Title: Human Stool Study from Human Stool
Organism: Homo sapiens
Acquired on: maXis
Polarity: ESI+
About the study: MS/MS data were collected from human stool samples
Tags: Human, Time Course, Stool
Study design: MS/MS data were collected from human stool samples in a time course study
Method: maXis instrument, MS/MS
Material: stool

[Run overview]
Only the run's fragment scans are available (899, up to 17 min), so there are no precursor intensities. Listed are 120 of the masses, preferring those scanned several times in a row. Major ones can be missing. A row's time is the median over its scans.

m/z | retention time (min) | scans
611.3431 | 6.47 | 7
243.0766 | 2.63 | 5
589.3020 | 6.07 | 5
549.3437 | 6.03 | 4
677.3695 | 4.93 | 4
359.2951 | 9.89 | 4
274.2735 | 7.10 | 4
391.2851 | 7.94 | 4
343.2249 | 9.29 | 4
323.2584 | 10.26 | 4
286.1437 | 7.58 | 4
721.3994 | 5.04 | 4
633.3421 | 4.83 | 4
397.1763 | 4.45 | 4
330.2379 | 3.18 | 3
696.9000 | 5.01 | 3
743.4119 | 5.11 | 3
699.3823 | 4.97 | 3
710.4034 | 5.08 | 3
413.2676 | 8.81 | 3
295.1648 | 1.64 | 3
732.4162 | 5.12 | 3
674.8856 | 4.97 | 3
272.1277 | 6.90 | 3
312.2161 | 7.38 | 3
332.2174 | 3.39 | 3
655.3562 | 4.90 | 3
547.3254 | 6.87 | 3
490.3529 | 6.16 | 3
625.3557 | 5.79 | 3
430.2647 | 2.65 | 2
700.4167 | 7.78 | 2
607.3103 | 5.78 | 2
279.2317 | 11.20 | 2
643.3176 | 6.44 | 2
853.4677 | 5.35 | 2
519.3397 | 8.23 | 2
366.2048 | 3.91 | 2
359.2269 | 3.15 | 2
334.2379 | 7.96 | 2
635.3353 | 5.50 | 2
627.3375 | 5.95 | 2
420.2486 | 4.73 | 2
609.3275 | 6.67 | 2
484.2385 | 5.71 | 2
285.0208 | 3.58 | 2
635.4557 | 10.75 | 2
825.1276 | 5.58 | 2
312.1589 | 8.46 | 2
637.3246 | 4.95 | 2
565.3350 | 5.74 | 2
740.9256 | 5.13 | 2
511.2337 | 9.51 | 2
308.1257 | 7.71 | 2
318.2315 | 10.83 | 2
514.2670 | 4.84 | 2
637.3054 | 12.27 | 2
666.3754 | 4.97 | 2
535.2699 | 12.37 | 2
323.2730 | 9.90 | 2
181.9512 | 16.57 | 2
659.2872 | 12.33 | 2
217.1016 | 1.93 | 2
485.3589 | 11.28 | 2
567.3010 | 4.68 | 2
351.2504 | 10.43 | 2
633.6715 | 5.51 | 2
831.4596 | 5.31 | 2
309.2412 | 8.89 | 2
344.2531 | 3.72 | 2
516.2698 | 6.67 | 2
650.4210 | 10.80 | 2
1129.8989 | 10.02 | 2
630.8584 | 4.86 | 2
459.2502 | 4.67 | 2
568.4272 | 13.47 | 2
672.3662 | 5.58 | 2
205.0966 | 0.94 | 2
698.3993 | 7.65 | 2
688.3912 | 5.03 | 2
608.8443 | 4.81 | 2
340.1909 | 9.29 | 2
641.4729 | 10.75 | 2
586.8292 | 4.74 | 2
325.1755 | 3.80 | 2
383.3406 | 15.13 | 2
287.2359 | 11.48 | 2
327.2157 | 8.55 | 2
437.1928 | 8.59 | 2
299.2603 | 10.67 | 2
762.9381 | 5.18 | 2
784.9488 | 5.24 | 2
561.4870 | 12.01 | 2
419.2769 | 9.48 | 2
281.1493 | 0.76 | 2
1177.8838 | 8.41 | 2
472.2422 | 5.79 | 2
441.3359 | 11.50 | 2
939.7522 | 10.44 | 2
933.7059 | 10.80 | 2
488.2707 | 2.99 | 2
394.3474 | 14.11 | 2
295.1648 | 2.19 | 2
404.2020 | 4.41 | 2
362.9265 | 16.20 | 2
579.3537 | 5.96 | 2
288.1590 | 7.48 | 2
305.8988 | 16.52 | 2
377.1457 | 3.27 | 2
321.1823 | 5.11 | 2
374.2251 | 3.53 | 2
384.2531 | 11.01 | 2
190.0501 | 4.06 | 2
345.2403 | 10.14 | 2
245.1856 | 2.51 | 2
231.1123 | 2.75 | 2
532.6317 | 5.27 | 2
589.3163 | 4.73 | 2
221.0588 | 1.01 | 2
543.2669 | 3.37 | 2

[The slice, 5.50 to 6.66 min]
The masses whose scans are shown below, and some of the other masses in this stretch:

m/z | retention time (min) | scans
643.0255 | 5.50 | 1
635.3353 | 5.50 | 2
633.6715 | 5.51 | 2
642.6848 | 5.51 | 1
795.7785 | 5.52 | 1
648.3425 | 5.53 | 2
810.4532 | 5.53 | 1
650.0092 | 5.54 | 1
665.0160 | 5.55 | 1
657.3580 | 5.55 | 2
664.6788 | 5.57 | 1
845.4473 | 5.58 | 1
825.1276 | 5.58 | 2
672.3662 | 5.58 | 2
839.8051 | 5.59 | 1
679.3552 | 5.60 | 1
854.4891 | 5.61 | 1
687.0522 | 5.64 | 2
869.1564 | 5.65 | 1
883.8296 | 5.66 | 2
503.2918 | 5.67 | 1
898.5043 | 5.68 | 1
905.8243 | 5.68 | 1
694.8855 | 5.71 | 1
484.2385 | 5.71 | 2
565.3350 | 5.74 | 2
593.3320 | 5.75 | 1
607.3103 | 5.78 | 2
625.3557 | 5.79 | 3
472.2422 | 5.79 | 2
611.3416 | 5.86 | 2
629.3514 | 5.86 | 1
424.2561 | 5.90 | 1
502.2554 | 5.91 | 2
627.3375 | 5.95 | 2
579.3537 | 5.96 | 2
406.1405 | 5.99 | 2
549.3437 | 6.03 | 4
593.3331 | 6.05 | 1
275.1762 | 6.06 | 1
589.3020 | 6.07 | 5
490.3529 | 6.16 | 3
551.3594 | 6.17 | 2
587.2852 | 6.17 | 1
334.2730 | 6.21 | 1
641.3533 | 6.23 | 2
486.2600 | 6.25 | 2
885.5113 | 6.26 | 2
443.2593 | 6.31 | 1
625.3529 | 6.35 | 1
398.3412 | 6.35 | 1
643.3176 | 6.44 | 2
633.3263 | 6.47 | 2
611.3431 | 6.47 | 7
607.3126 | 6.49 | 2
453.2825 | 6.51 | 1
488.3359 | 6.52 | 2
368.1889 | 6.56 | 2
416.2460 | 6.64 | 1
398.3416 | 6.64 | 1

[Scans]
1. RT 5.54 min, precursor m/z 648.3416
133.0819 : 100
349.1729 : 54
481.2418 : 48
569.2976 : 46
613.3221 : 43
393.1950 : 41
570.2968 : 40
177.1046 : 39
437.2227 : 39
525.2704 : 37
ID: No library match. No formula scored well. Losses from the precursor: C6H6 to 570.2968.

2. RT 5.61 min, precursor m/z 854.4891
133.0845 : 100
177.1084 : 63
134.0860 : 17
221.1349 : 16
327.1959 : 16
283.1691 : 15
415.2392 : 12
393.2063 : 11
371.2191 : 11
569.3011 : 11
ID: Best ion formula, uncertain: C44H72NO15+.

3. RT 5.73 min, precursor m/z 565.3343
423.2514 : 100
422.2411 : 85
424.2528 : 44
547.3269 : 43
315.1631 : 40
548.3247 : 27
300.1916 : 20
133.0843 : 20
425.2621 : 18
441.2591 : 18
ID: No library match. No formula scored well. Losses from the precursor: H2O to 547.3269.

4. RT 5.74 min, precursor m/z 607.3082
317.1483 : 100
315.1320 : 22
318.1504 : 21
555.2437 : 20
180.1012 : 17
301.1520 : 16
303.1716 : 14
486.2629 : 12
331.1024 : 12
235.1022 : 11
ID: Likely formula C33H42N4O7 ([M+H]+, ion C33H43N4O7+). A better scan would help confirm this. Confidence 0.72.
Annotated peaks:
  180.1012 C10H14NO2+
  235.1022 C7H15N4O5+
  301.1520 C12H21N4O5+
  303.1716 C17H23N2O3+
  317.1483 C17H21N2O4+
  331.1024 C15H15N4O5+

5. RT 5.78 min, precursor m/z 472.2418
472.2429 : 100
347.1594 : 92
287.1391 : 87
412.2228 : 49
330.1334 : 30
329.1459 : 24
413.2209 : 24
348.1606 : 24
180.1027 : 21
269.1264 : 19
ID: Likely formula C25H33N3O6 ([M+H]+, ion C25H34N3O6+). Confidence 0.87. Class: Tetrapyrroles and derivatives.
Annotated peaks:
  180.1027 C10H14NO2+
  269.1264 C13H19NO5+•
  287.1391 C16H19N2O3+
  330.1334 C18H20NO5+
  347.1594 C18H23N2O5+
  412.2228 C23H30N3O4+
  413.2209 C24H31NO5+•
  472.2429 C25H34N3O6+ precursor

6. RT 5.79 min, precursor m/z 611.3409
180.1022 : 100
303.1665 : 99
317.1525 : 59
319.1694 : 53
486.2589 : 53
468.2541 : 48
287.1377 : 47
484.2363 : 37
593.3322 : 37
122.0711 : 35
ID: Best ion formula, uncertain: C33H47N4O7+. This spectrum alone may not be enough to confirm it. Confidence 0.50.
Annotated peaks:
  122.0711 C6H8N3+
  180.1022 C10H14NO2+
  287.1377 C16H19N2O3+
  303.1665 C12H23N4O5+
  319.1694 C22H23O2+
  468.2541 C31H34NO3+
  486.2589 C26H36N3O6+
  593.3322 C33H45N4O6+

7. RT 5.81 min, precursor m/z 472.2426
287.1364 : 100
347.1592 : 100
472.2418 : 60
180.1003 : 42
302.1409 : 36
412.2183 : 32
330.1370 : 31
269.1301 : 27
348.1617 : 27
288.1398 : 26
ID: Likely formula C25H33N3O6 ([M+H]+, ion C25H34N3O6+). Confidence 0.84.
Annotated peaks:
  269.1301 C16H17N2O2+
  287.1364 C13H21NO6+•
  302.1409 C17H20NO4+
  347.1592 C18H23N2O5+
  472.2418 C25H34N3O6+ precursor

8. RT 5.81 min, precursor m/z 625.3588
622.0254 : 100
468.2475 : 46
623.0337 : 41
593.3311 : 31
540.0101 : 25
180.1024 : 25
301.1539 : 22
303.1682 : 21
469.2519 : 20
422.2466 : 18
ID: Likely formula C34H48N4O7 ([M+H]+, ion C34H49N4O7+). A better scan would help confirm this. Confidence 0.78.
Annotated peaks:
  180.1024 C10H14NO2+
  301.1539 C17H21N2O3+
  422.2466 C25H32N3O3+
  468.2475 C26H34N3O5+
  593.3311 C33H45N4O6+

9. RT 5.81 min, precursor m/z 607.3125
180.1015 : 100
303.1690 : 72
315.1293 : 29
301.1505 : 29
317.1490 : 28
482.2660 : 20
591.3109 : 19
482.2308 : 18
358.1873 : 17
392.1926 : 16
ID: Likely formula C33H42N4O7 ([M+H]+, ion C33H43N4O7+). Confidence 0.82. Class: Tetrapyrroles and derivatives. A better scan would help confirm this.
Annotated peaks:
  180.1015 C10H14NO2+
  301.1505 C12H21N4O5+
  303.1690 C17H23N2O3+
  315.1293 C12H19N4O6+
  317.1490 C17H21N2O4+
  358.1873 C17H28NO7+
  392.1926 C20H28N2O6+•

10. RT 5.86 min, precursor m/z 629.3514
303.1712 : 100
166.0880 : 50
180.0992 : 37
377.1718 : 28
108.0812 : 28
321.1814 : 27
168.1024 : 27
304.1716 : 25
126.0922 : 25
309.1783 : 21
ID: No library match. No formula scored well. Low-mass fragments fit 126.0922 C7H12NO+, 108.0812 C7H10N+.

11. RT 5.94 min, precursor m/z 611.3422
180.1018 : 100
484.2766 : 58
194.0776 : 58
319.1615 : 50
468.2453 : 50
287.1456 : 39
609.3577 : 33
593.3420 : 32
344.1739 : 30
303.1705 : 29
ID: Likely formula C33H46N4O7 ([M+H]+, ion C33H47N4O7+). A better scan would help confirm this. Confidence 0.74.
Annotated peaks:
  180.1018 C10H14NO2+
  194.0776 C5H12N3O5+
  287.1456 C12H21N3O5+•
  303.1705 C17H23N2O3+
  319.1615 C12H23N4O6+

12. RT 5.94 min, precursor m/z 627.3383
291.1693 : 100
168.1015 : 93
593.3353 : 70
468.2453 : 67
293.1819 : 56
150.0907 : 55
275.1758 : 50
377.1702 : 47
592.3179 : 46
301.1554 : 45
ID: Likely formula C33H46N4O8 ([M+H]+, ion C33H47N4O8+). Confidence 0.86. Class: Tetrapyrroles and derivatives. A better scan would help confirm this.
Annotated peaks:
  150.0907 C9H12NO+
  168.1015 C9H14NO2+
  275.1758 C16H23N2O2+
  291.1693 C16H23N2O3+
  293.1819 C11H25N4O5+
  301.1554 C17H21N2O3+
  377.1702 C19H25N2O6+
  468.2453 C23H36N2O8+•

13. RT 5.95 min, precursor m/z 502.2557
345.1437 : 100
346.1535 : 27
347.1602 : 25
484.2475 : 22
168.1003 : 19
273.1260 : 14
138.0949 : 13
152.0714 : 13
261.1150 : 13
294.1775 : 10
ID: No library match. No formula scored well. Losses from the precursor: H2O to 484.2475. Low-mass fragments fit 152.0714 C8H10NO2+.

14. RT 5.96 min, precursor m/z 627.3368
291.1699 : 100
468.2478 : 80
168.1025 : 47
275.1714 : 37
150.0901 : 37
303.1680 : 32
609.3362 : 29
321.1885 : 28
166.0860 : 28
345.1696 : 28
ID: Likely formula C33H46N4O8 ([M+H]+, ion C33H47N4O8+). Confidence 0.87. Class: Tetrapyrroles and derivatives. A better scan would help confirm this.
Annotated peaks:
  150.0901 C7H10N4+•
  166.0860 C9H12NO2+
  168.1025 C9H14NO2+
  275.1714 C11H23N4O4+
  291.1699 C16H23N2O3+
  468.2478 C26H34N3O5+

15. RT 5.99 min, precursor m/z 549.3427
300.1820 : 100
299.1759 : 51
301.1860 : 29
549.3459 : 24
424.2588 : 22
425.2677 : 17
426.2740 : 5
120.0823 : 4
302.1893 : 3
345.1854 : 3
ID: Likely formula C32H44N4O4 ([M+H]+, ion C32H45N4O4+). A better scan would help confirm this. Confidence 0.78.
Annotated peaks:
  299.1759 C18H23N2O2+
  300.1820 C18H24N2O2+•
  424.2588 C25H34N3O3+
  425.2677 C27H37O4+
  549.3459 C32H45N4O4+ precursor

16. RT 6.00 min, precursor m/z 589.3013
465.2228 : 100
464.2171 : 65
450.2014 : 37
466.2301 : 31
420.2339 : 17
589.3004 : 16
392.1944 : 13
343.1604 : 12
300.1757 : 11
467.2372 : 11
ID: Likely formula C33H40N4O6 ([M+H]+, ion C33H41N4O6+). Confidence 0.78. Class: Tetrapyrroles and derivatives.
Annotated peaks:
  300.1757 C22H22N+
  343.1604 C14H23N4O6+
  420.2339 C30H30NO+
  450.2014 C25H28N3O5+
  464.2171 C26H30N3O5+
  465.2228 C26H31N3O5+•
  589.3004 C33H41N4O6+ precursor
Structure candidates for C33H40N4O6 [M+H]+, most likely first:
  C=CC1=C(C)C(CC2=NC(=Cc3[nH]c(CC4NC(=O)C(C)=C4CC)c(C)c3CCC(=O)O)C(CCC(=O)O)=C2C)NC1=O: 0.39
  CCC1=C(C)C(C=c2[nH]c(=Cc3[nH]c(CC4NC(=O)C(C)=C4CC)c(C)c3CCC(=O)O)c(CCC(=O)O)c2C)=NC1=O: 0.04
  CCC1=C(C)C(=CC2=NC(=Cc3[nH]c(CC4NC(=O)C(C)=C4CC)c(C)c3CCC(=O)O)C(CCC(=O)O)=C2C)NC1=O (in silico): 0.04
  CCC1=C(C)C(=O)N=C1C=c1[nH]c(=Cc2[nH]c(CC3NC(=O)C(CC)=C3C)c(C)c2CCC(=O)O)c(CCC(=O)O)c1C: 0.03
  none of these: 0.50

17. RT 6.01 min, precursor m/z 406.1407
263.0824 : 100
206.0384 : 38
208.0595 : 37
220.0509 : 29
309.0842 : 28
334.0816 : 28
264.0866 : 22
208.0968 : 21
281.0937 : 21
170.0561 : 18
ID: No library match. Candidate ion formulas, none certain: C20H22F2N3O2S+, score 0.44.

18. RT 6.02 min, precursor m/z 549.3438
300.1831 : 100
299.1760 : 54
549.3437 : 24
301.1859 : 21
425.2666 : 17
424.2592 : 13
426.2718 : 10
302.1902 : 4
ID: Likely formula C32H44N4O4 ([M+H]+, ion C32H45N4O4+). A better scan would help confirm this. Confidence 0.71.
Annotated peaks:
  299.1760 C18H23N2O2+
  300.1831 C18H24N2O2+•
  424.2592 C25H34N3O3+
  425.2666 C27H37O4+
  549.3437 C32H45N4O4+ precursor

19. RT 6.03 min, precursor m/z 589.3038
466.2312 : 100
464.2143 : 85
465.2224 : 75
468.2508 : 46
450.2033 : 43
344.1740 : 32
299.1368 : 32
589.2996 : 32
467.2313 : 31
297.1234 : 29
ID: Likely formula C33H40N4O6 ([M+H]+, ion C33H41N4O6+). A better scan would help confirm this. Confidence 0.87.
Annotated peaks:
  297.1234 C17H17N2O3+
  344.1740 C22H22N3O+
  466.2312 C26H32N3O5+
  589.2996 C33H41N4O6+ precursor

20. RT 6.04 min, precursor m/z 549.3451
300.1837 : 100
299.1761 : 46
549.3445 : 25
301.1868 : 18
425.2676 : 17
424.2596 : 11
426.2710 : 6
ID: Best ion formula, uncertain: C32H45N4O4+. A better scan would help confirm this. Confidence 0.51.
Annotated peaks:
  299.1761 C18H23N2O2+
  300.1837 C18H24N2O2+•
  424.2596 C25H34N3O3+
  425.2676 C27H37O4+
  549.3445 C32H45N4O4+ precursor

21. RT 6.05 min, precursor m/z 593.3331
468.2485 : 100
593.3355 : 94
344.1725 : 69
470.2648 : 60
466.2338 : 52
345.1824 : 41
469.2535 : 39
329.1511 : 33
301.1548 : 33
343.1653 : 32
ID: Likely formula C33H44N4O6 ([M+H]+, ion C33H45N4O6+). A better scan would help confirm this. Confidence 0.91.
Annotated peaks:
  301.1548 C17H21N2O3+
  329.1511 C18H21N2O4+
  343.1653 C19H23N2O4+
  344.1725 C19H24N2O4+•
  345.1824 C19H25N2O4+
  466.2338 C26H32N3O5+
  468.2485 C26H34N3O5+
  470.2648 C26H36N3O5+
  593.3355 C33H45N4O6+ precursor

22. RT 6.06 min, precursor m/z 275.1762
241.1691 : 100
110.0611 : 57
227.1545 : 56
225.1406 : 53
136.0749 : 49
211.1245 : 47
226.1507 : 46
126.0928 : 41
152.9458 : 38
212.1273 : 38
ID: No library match. Candidate ion formulas, none certain: C16H23N2O2+, score 0.15. Low-mass fragments fit 110.0611 C6H8NO+.

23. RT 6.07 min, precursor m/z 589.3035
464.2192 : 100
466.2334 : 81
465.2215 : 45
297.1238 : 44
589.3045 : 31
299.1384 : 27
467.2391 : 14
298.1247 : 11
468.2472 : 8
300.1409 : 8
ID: Likely formula C33H40N4O6 ([M+H]+, ion C33H41N4O6+). Confidence 0.79. Class: Tetrapyrroles and derivatives.
Annotated peaks:
  297.1238 C17H17N2O3+
  299.1384 C17H19N2O3+
  466.2334 C26H32N3O5+
  468.2472 C26H34N3O5+
  589.3045 C33H41N4O6+ precursor
Structure candidates for C33H40N4O6 [M+H]+, most likely first:
  CCC1=C(C)C(C=c2[nH]c(=Cc3[nH]c(CC4NC(=O)C(C)=C4CC)c(C)c3CCC(=O)O)c(CCC(=O)O)c2C)=NC1=O: 0.47
  none of these: 0.53

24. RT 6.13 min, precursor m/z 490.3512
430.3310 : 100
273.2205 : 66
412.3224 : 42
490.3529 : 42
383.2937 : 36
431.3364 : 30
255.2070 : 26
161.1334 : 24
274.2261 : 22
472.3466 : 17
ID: Likely formula C29H47NO5 ([M+H]+, ion C29H48NO5+). Confidence 0.88. Class: Steroids and steroid derivatives.
Annotated peaks:
  161.1334 C12H17+
  273.2205 C19H29O+
  383.2937 C26H39O2+
  412.3224 C27H42NO2+
  430.3310 C27H44NO3+
  490.3529 C29H48NO5+ precursor
Structure candidates for C29H47NO5 [M+H]+, most likely first:
  CC(=O)OC1CC(CO)CNC12OC1CC3C4CCC5CC(O)CCC5(C)C4CCC3(C)C1C2C (in silico): 0.15
  CC(=O)OC1CCC2(C)C(CCC3C2CCC2(C)C3CC3OC4(NCC(CO)CC4O)C(C)C32)C1 (in silico): 0.03
  none of these: 0.82

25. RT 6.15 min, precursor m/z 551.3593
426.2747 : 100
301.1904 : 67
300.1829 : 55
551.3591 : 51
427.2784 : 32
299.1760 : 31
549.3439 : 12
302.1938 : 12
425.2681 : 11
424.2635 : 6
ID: Best ion formula, uncertain: C32H47N4O4+. Confidence 0.50.
Annotated peaks:
  299.1760 C18H23N2O2+
  300.1829 C18H24N2O2+•
  301.1904 C18H25N2O2+
  424.2635 C30H34NO+
  425.2681 C27H37O4+
  426.2747 C25H36N3O3+
  551.3591 C32H47N4O4+ precursor

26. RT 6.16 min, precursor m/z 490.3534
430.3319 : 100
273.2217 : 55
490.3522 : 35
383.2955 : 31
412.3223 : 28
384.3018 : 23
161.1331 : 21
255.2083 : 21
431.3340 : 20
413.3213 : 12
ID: Best ion formula, uncertain: C29H48NO5+. A better scan would help confirm this. Confidence 0.78.
Annotated peaks:
  161.1331 C12H17+
  273.2217 C19H29O+
  383.2955 C26H39O2+
  384.3018 C26H40O2+•
  412.3223 C27H42NO2+
  430.3319 C27H44NO3+
  490.3522 C29H48NO5+ precursor

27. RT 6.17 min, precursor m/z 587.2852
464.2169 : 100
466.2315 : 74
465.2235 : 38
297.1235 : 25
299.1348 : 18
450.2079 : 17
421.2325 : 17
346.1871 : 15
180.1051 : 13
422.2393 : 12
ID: Likely formula C33H38N4O6 ([M+H]+, ion C33H39N4O6+). Confidence 0.71. Class: Tetrapyrroles and derivatives.
Annotated peaks:
  297.1235 C17H17N2O3+
  299.1348 C12H19N4O5+
  421.2325 C22H33N2O6+
  450.2079 C30H28NO3+
  464.2169 C26H30N3O5+
  465.2235 C26H31N3O5+•
  466.2315 C26H32N3O5+
Structure candidates for C33H38N4O6 [M+H]+, most likely first:
  C=CC1=C(C)C(Cc2[nH]c(C=c3[nH]c(=CC4=NC(=O)C(C)C4=CC)c(C)c3CCC(=O)O)c(CCC(=O)O)c2C)NC1=O: 0.35
  Phycourobilin, C=CC1=C(C)C(CC2=NC(=Cc3[nH]c(CC4NC(=O)C(C)=C4C=C)c(C)c3CCC(=O)O)C(CCC(=O)O)=C2C)NC1=O: 0.06
  C=CC1=C(C)C(=O)NC1=Cc1[nH]c(Cc2[nH]c(CC3NC(=O)C(C=C)=C3C)c(C)c2CCC(=O)O)c(CCC(=O)O)c1C: 0.05
  C=CC1=C(C)C(=Cc2[nH]c(Cc3[nH]c(CC4NC(=O)C(C)=C4C=C)c(C)c3CCC(=O)O)c(CCC(=O)O)c2C)NC1=O: 0.04
  C=CC1=C(C)C(CC2=NC(=Cc3[nH]c(C=C4NC(=O)C(C)C4=CC)c(C)c3CCC(=O)O)C(CCC(=O)O)=C2C)NC1=O: 0.04
  none of these: 0.46

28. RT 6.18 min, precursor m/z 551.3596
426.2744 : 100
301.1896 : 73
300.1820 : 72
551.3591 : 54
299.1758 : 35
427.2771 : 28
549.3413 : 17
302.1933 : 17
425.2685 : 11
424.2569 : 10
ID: Best ion formula, uncertain: C32H47N4O4+. Confidence 0.50.
Annotated peaks:
  299.1758 C18H23N2O2+
  300.1820 C18H24N2O2+•
  301.1896 C18H25N2O2+
  424.2569 C25H34N3O3+
  425.2685 C27H37O4+
  426.2744 C25H36N3O3+
  551.3591 C32H47N4O4+ precursor

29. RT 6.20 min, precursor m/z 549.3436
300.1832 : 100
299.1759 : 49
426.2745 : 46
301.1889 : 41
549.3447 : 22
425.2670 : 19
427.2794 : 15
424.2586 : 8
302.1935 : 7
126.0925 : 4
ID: Likely formula C32H44N4O4 ([M+H]+, ion C32H45N4O4+). Confidence 0.89. Class: Tetrapyrroles and derivatives. A better scan would help confirm this.
Annotated peaks:
  126.0925 C7H12NO+
  299.1759 C18H23N2O2+
  300.1832 C18H24N2O2+•
  424.2586 C25H34N3O3+
  425.2670 C27H37O4+
  426.2745 C25H36N3O3+
  549.3447 C32H45N4O4+ precursor

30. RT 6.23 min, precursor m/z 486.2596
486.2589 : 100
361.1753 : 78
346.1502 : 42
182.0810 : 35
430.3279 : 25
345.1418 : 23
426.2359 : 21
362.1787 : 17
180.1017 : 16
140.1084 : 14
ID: Likely formula C26H35N3O6 ([M+H]+, ion C26H36N3O6+). A better scan would help confirm this. Confidence 0.71.
Annotated peaks:
  180.1017 C10H14NO2+
  182.0810 C9H12NO3+
  346.1502 C18H22N2O5+•
  361.1753 C19H25N2O5+
  426.2359 C24H32N3O4+
  486.2589 C26H36N3O6+ precursor

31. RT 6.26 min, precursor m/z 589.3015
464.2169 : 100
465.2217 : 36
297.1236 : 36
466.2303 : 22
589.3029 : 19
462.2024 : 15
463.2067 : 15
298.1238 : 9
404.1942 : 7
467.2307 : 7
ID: Likely formula C33H40N4O6 ([M+H]+, ion C33H41N4O6+). Confidence 0.80. Class: Tetrapyrroles and derivatives.
Annotated peaks:
  297.1236 C17H17N2O3+
  298.1238 C21H16NO+
  462.2024 C26H28N3O5+
  464.2169 C26H30N3O5+
  589.3029 C33H41N4O6+ precursor
Structure candidates for C33H40N4O6 [M+H]+, most likely first:
  CCC1=C(C)C(C=c2[nH]c(=Cc3[nH]c(CC4NC(=O)C(C)=C4CC)c(C)c3CCC(=O)O)c(CCC(=O)O)c2C)=NC1=O: 0.47
  none of these: 0.53

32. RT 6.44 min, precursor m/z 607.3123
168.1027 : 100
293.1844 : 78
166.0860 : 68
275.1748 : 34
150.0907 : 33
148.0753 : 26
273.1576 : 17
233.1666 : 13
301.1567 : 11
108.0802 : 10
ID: Likely formula C33H42N4O7 ([M+H]+, ion C33H43N4O7+). Confidence 0.71.
Annotated peaks:
  108.0802 C7H10N+
  148.0753 C9H10NO+
  150.0907 C9H12NO+
  166.0860 C9H12NO2+
  168.1027 C9H14NO2+
  233.1666 C14H21N2O+
  275.1748 C16H23N2O2+
  293.1844 C16H25N2O3+

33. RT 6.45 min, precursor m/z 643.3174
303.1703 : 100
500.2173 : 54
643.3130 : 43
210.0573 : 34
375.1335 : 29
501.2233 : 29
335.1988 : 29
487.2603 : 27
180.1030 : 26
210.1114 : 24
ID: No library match. No formula scored well.

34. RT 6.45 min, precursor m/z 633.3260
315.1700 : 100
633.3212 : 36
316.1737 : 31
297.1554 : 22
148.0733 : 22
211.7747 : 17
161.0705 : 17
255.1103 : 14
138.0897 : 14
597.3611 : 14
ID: Likely formula C33H46N4O7 ([M+Na]+, ion C33H46N4NaO7+). Confidence 0.79. Class: Tetrapyrroles and derivatives. Another ion of the same compound would help confirm this.
Annotated peaks:
  138.0897 C6H13NNaO+
  148.0733 C7H11NNaO+
  161.0705 C9H9N2O+
  633.3212 C33H46N4NaO7+ precursor

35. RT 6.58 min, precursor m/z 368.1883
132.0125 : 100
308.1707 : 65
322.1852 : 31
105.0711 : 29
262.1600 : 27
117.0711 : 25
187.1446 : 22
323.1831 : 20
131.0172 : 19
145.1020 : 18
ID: Best ion formula, uncertain: C19H30NO4S+. Confidence 0.80.
Annotated peaks:
  105.0711 C8H9+
  117.0711 C9H9+
  131.0172 C5H7O2S+
  132.0125 C4H6NO2S+
  145.1020 C11H13+
  262.1600 C19H20N+
  322.1852 C18H28NO2S+

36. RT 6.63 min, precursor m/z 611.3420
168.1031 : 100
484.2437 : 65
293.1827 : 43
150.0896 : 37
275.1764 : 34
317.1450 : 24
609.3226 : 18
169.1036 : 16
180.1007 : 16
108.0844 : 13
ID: Elutes with scan 34, and together they fit one molecule, C33H46N4O7, as [M+Na]+ there and [M+H]+ here. The ion is then C33H47N4O7+.
Annotated peaks:
  168.1031 C9H14NO2+
  275.1764 C16H23N2O2+
  293.1827 C11H25N4O5+
  317.1450 C12H21N4O6+
  484.2437 C26H34N3O6+

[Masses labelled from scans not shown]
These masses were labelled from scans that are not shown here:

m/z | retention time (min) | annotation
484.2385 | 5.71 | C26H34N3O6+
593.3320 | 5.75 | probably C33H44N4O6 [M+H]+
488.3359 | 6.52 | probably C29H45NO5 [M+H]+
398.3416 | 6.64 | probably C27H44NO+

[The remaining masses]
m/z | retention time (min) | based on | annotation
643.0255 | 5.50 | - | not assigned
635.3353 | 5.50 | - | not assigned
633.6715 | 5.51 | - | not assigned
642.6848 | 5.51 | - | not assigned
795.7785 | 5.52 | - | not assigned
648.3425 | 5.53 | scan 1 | not assigned
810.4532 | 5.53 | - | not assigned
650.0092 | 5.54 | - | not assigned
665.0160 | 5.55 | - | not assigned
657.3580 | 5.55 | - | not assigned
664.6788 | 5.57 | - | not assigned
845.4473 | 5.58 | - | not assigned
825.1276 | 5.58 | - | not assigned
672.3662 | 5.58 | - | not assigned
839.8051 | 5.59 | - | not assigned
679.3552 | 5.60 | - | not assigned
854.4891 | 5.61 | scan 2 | tentatively C44H72NO15+
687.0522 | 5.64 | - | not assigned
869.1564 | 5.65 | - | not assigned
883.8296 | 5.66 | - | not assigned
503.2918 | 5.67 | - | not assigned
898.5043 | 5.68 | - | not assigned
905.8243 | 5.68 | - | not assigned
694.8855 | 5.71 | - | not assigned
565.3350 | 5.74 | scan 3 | not assigned
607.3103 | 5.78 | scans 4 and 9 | probably C33H42N4O7 [M+H]+
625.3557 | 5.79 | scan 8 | probably C34H48N4O7 [M+H]+
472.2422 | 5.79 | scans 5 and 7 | probably C25H33N3O6 [M+H]+
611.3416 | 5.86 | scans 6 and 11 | probably C33H46N4O7 [M+H]+
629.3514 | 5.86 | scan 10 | not assigned
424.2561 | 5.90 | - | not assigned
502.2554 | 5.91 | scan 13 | not assigned
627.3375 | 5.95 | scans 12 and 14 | probably C33H46N4O8 [M+H]+
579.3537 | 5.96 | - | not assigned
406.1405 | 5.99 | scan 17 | not assigned
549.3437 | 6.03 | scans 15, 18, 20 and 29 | probably C32H44N4O4 [M+H]+
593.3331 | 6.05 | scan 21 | probably C33H44N4O6 [M+H]+
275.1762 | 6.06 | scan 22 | not assigned
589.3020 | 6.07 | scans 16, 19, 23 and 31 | probably C33H40N4O6 [M+H]+
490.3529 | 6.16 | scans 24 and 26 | probably C29H47NO5 [M+H]+
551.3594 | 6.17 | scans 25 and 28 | tentatively C32H47N4O4+
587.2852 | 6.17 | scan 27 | probably C33H38N4O6 [M+H]+
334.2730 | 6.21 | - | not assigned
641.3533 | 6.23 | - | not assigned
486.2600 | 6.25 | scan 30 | probably C26H35N3O6 [M+H]+
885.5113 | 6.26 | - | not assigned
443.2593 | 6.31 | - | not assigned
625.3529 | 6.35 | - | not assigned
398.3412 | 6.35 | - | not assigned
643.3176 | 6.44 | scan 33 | not assigned
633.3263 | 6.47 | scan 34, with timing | probably [M+Na]+ of the molecule that gives 611.3431 (C33H46N4O7)
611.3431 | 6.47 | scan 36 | probably C33H46N4O7 [M+H]+
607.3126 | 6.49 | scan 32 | probably C33H42N4O7 [M+H]+
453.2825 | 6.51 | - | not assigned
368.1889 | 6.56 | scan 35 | tentatively C19H30NO4S+
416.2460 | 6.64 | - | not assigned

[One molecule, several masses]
- At 6.47 min, 2 masses probably come from one molecule, C33H46N4O7: 611.3431 [M+H]+ and 633.3263 [M+Na]+.